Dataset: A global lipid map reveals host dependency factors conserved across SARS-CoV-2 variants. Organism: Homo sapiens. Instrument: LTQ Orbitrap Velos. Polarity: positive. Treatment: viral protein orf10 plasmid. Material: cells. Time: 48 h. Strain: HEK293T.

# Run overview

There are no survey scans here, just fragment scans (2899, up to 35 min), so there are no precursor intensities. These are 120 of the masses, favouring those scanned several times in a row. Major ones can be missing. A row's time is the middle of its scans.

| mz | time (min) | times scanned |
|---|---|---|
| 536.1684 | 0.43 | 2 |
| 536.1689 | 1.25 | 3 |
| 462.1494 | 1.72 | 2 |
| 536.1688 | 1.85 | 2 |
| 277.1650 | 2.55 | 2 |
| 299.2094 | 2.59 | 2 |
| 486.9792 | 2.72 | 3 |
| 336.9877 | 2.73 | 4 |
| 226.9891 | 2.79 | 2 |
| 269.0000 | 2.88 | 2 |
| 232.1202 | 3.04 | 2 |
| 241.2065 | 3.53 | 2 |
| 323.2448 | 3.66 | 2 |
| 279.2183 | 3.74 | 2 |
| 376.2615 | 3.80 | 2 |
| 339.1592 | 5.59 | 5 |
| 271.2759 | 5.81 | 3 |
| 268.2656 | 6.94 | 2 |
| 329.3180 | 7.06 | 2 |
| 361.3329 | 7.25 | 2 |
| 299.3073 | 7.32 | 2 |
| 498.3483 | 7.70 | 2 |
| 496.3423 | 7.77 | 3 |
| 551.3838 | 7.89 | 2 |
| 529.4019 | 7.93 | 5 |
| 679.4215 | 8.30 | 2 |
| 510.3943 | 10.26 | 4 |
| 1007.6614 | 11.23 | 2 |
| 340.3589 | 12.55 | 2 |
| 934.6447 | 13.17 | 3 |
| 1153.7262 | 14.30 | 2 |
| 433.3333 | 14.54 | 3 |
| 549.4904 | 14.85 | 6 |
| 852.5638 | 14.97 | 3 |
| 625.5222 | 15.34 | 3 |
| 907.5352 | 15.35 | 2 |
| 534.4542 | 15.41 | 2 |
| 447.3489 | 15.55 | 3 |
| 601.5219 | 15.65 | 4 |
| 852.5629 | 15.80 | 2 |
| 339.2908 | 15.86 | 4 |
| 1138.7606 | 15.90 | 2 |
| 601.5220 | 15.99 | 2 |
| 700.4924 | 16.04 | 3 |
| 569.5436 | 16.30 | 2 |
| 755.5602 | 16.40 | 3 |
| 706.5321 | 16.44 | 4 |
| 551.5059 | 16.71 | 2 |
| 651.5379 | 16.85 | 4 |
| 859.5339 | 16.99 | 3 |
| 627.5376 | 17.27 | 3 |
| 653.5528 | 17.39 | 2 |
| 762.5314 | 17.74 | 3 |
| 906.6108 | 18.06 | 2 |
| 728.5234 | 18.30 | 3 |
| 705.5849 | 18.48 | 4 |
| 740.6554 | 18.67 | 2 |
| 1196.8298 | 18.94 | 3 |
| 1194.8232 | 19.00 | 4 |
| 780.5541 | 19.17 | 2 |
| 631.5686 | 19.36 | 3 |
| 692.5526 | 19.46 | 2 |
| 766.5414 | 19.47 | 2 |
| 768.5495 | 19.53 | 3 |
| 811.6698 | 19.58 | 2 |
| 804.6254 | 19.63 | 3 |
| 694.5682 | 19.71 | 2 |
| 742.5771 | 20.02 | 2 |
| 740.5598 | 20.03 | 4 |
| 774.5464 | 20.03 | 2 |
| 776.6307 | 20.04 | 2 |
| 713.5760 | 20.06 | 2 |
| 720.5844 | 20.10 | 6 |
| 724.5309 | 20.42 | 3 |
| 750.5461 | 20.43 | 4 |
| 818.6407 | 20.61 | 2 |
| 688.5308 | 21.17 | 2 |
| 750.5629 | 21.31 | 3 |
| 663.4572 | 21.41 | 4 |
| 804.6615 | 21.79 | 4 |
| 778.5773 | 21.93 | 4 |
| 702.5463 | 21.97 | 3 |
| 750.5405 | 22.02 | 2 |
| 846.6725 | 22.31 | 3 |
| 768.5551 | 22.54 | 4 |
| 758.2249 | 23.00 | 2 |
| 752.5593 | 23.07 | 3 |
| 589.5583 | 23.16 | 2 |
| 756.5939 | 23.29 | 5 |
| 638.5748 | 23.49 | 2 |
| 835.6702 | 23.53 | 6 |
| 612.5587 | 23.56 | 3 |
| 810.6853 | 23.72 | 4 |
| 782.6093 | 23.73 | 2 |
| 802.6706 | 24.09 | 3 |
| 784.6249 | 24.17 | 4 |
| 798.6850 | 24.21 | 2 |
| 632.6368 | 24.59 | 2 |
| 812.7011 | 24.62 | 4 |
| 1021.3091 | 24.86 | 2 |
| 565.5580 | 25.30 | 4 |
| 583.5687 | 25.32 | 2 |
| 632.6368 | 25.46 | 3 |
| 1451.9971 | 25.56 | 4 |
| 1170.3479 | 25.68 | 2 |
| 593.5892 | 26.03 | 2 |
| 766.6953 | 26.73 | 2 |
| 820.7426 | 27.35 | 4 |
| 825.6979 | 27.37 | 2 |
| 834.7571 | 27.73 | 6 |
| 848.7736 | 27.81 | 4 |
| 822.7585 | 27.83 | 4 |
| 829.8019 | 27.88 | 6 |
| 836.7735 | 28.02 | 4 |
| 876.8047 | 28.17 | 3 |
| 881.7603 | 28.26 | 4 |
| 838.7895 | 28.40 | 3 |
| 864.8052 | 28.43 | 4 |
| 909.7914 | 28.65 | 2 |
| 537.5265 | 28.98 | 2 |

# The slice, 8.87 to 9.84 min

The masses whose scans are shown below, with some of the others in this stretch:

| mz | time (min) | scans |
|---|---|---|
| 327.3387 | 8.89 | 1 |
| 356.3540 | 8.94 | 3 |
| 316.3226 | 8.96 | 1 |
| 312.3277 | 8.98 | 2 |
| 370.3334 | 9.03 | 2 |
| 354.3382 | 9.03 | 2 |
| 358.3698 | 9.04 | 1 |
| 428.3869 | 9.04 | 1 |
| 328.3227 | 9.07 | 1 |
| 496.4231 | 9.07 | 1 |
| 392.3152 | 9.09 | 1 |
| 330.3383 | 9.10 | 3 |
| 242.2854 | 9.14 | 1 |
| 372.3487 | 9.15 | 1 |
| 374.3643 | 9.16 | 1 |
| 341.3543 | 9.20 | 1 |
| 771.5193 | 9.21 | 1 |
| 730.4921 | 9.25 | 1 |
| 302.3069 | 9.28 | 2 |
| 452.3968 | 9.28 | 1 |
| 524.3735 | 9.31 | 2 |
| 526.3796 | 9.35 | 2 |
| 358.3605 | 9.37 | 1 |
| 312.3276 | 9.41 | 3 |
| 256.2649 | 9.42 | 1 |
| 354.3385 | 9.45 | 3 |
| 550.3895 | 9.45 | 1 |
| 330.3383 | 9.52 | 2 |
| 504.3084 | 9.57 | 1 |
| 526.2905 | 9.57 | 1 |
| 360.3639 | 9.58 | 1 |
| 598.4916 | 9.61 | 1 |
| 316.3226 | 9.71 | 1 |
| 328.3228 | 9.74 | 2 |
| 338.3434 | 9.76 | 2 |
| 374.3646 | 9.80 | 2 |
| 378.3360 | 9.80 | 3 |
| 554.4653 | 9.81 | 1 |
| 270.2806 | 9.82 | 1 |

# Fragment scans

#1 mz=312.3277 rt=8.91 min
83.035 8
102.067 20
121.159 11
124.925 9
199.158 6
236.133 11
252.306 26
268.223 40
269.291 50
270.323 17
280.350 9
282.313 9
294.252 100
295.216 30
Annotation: Tentative composition C20H42NO+. This scan alone may not settle the call. Some main peaks are unassigned, so the spectrum may be mixed.

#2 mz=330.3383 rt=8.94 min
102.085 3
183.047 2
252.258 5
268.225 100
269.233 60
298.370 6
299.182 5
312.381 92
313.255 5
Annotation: Tentative composition C20H44NO2+. Some main peaks are unassigned, so the spectrum may be mixed.

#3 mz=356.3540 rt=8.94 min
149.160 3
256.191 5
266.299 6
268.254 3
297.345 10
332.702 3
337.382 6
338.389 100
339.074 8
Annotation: Tentative composition C22H46NO2+. Some main peaks are unassigned, so the spectrum may be mixed.

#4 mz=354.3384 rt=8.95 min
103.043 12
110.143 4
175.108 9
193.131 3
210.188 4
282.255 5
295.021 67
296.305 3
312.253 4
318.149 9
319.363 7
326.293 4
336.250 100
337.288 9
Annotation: Tentative composition C22H44NO2+. This scan alone may not settle the call. Some main peaks are unassigned, so the spectrum may be mixed.

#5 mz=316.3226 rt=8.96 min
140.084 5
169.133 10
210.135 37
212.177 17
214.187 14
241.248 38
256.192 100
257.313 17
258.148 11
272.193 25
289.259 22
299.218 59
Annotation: Tentative composition C19H42NO2+. This scan alone may not settle the call. Some main peaks are unassigned, so the spectrum may be mixed.

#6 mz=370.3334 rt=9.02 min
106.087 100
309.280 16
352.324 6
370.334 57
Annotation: Likely the lipid FA 18:1 amide of diethanolamine (C22H43NO3, [M+H]+).
Fragment ions: 370.334: precursor | 352.324: C22H42NO2+ | 309.280: C20H37O2+ | 106.087: C4H12NO2+

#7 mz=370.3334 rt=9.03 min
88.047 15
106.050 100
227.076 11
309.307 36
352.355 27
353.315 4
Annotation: Tentatively the lipid FA 18:1 amide of diethanolamine (C22H43NO3, [M+H]+). This scan alone may not settle the call.
Fragment ions: 106.050: C3H8NO3+

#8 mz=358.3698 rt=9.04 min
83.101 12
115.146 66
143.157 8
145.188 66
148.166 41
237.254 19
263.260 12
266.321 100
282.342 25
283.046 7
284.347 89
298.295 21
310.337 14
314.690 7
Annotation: Tentative composition C22H48NO2+. This scan alone may not settle the call. Some main peaks are unassigned, so the spectrum may be mixed.

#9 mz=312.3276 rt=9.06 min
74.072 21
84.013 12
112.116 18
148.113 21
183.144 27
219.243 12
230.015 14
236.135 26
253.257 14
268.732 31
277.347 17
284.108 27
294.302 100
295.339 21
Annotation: Tentative composition C20H42NO+. This scan alone may not settle the call. Some main peaks are unassigned, so the spectrum may be mixed.

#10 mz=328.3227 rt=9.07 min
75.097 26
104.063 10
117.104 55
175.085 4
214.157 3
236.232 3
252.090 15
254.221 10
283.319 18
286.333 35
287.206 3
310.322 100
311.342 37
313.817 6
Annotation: Ion formula C20H42NO2+; adduct and structure open. This scan alone may not settle the call. Some main peaks are unassigned, so the spectrum may be mixed.

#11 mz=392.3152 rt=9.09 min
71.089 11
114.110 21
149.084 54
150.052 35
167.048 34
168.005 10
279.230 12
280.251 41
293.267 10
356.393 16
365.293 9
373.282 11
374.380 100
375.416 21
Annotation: Appears at about the same time as scan 6, and together they fit one molecule, C22H43NO3, as [M+H]+ there and [M+Na]+ here. So this ion is probably C22H43NNaO3+.

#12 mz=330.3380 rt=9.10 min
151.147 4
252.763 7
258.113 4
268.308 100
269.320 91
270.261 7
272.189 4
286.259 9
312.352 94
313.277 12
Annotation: Tentative composition C20H44NO2+. Some main peaks are unassigned, so the spectrum may be mixed.

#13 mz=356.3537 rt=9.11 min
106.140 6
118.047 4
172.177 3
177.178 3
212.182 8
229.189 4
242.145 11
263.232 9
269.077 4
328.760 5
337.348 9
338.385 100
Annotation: Ion formula C22H46NO2+; adduct and structure open. This scan alone may not settle the call. Some main peaks are unassigned, so the spectrum may be mixed.

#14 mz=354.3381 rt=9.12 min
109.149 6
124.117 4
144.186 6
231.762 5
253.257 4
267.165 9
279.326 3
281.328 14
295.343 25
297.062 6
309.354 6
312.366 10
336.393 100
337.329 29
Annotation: Ion formula C22H44NO2+; adduct and structure open. This scan alone may not settle the call. Some main peaks are unassigned, so the spectrum may be mixed.

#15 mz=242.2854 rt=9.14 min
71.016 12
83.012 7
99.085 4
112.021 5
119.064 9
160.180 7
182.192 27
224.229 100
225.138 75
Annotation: Tentative composition C16H36N+. Some main peaks are unassigned, so the spectrum may be mixed.

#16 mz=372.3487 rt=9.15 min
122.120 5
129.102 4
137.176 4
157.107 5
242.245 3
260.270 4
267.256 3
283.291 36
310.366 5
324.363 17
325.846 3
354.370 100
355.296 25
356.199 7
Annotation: Tentative composition C22H46NO3+. Some main peaks are unassigned, so the spectrum may be mixed.

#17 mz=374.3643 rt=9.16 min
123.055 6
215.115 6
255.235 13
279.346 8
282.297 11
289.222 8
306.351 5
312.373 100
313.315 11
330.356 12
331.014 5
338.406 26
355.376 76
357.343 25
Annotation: Tentative composition C22H48NO3+. This scan alone may not settle the call. Some main peaks are unassigned, so the spectrum may be mixed.

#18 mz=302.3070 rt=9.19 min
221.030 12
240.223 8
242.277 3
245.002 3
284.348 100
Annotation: Tentative composition C18H40NO2+. Some main peaks are unassigned, so the spectrum may be mixed.

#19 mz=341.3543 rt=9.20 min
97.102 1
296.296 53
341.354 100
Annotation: C21H45N2O+; most likely C21H44N2O as [M+H]+. No structure assigned. Class: Fatty Acyls.
Fragment ions: 341.354: precursor | 296.296: C19H38NO+
Chance of each structure for C21H44N2O [M+H]+: N-[3-(dimethylamino)propyl]hexadecanamide, CCCCCCCCCCCCCCCC(=O)NCCCN(C)C: 0.22 | N-[2-(dimethylamino)ethyl]heptadecanamide, CCCCCCCCCCCCCCCCC(=O)NCCN(C)C: 0.05 | none of these: 0.73

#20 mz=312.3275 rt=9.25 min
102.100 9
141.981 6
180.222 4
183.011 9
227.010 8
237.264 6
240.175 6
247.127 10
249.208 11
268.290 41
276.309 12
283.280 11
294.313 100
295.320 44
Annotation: Ion formula C20H42NO+; adduct and structure open. This scan alone may not settle the call.

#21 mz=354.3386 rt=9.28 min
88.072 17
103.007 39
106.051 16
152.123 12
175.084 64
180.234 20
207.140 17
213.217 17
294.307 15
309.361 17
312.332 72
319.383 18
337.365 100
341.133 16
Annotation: Ion formula C22H44NO2+; adduct and structure open. This scan alone may not settle the call. Some main peaks are unassigned, so the spectrum may be mixed.

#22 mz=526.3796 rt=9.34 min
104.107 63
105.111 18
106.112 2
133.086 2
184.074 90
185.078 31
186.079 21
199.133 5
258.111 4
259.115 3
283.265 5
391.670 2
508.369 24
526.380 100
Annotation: Ion formula C26H55NO7P+; adduct and structure open. Class: Glycerophospholipids. What was isolated is the M+2 isotope of that ion.

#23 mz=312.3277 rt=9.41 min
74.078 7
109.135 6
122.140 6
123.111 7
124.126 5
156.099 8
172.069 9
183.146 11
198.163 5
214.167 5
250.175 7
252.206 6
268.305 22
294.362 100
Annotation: Tentative composition C20H42NO+. This scan alone may not settle the call. Some main peaks are unassigned, so the spectrum may be mixed.

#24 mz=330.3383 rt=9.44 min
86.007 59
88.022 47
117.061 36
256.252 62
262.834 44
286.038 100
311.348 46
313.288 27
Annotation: Tentative composition C20H44NO2+. Some main peaks are unassigned, so the spectrum may be mixed.

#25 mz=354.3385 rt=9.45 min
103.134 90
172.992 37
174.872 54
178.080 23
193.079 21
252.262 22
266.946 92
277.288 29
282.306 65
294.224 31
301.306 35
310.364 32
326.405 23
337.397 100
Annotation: Tentative composition C22H44NO2+. This scan alone may not settle the call. Some main peaks are unassigned, so the spectrum may be mixed.

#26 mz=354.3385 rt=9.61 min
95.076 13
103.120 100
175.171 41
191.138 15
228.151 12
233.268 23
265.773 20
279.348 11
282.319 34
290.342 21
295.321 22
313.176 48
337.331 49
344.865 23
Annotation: Tentative composition C22H44NO2+. This scan alone may not settle the call. Some main peaks are unassigned, so the spectrum may be mixed.

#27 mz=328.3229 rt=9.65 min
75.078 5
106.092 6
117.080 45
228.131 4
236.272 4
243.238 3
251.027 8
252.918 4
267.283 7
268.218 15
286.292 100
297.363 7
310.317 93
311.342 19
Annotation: Tentative composition C20H42NO2+. This scan alone may not settle the call. Some main peaks are unassigned, so the spectrum may be mixed.

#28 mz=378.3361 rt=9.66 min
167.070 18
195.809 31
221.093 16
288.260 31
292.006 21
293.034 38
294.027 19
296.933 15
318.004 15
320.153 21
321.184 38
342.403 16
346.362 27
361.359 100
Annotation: Ion formula C22H45NNaO2+; adduct and structure open. This ion alone may not settle the call. Some main peaks are unassigned, so the spectrum may be mixed.

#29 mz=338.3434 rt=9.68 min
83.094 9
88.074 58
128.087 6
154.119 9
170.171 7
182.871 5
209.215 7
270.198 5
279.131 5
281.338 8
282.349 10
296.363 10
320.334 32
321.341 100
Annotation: Tentative composition C22H44NO+.
Fragment ions: 320.334: C22H42N+

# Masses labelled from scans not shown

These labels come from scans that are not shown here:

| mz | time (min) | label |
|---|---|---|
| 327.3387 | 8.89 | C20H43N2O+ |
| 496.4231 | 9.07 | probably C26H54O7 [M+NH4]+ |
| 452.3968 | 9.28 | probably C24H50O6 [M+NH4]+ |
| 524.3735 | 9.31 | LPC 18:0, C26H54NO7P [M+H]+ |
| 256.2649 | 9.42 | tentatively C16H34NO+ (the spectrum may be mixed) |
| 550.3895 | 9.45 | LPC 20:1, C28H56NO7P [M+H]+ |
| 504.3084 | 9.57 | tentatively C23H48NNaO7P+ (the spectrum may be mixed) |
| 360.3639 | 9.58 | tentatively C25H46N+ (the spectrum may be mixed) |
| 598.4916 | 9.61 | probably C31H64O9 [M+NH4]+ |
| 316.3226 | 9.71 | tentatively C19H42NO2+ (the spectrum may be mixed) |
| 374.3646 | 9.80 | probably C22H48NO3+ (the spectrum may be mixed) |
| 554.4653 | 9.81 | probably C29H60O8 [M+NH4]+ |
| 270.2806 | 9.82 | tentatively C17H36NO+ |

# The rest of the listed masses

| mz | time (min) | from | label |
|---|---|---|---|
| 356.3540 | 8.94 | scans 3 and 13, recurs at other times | tentatively C22H46NO2+ (the spectrum may be mixed) (perhaps background, or a peak's tail) |
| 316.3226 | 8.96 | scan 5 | tentatively C19H42NO2+ (the spectrum may be mixed) |
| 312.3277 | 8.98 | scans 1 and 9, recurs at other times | tentatively C20H42NO+ (the spectrum may be mixed) (perhaps background, or a peak's tail) |
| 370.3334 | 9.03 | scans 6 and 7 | likely FA 18:1 amide of diethanolamine, C22H43NO3 [M+H]+, usually a lab contaminant |
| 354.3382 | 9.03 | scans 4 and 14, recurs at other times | tentatively C22H44NO2+ (the spectrum may be mixed) (perhaps background, or a peak's tail) |
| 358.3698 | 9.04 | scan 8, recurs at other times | tentatively C22H48NO2+ (the spectrum may be mixed) (perhaps background, or a peak's tail) |
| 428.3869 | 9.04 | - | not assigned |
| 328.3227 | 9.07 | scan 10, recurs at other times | probably C20H42NO2+ (the spectrum may be mixed) (perhaps background, or a peak's tail) |
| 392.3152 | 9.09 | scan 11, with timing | probably [M+Na]+ of the molecule that gives 370.3334 (likely FA 18:1 amide of diethanolamine), usually a lab contaminant |
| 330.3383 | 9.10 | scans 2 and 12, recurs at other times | tentatively C20H44NO2+ (the spectrum may be mixed) (perhaps background, or a peak's tail) |
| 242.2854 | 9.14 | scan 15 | tentatively C16H36N+ (the spectrum may be mixed) |
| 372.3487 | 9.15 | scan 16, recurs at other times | tentatively C22H46NO3+ (the spectrum may be mixed) (perhaps background, or a peak's tail) |
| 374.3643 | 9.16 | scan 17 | tentatively C22H48NO3+ (the spectrum may be mixed) |
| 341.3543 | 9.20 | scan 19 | probably C21H44N2O [M+H]+ |
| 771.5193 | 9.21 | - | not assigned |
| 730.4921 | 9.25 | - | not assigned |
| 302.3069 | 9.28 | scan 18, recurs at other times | tentatively C18H40NO2+ (the spectrum may be mixed) (perhaps background, or a peak's tail) |
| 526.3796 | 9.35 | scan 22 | perhaps an isotope peak of C26H55NO7P+ |
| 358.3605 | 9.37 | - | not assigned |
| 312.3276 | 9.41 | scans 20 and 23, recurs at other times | probably C20H42NO+ (perhaps background, or a peak's tail) |
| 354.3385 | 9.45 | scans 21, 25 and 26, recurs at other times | probably C22H44NO2+ (the spectrum may be mixed) (perhaps background, or a peak's tail) |
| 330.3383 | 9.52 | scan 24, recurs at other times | tentatively C20H44NO2+ (the spectrum may be mixed) (perhaps background, or a peak's tail) |
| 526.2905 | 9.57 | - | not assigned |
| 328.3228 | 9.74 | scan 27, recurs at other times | tentatively C20H42NO2+ (the spectrum may be mixed) (perhaps background, or a peak's tail) |
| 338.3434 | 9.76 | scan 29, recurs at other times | tentatively C22H44NO+ (perhaps background, or a peak's tail) |
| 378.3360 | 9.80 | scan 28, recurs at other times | probably C22H45NNaO2+ (the spectrum may be mixed) (perhaps background, or a peak's tail) |

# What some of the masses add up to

- At 9.03 min, 2 masses probably come from one molecule, likely FA 18:1 amide of diethanolamine (C22H43NO3), usually a lab contaminant: 370.3334 [M+H]+ and 392.3152 [M+Na]+.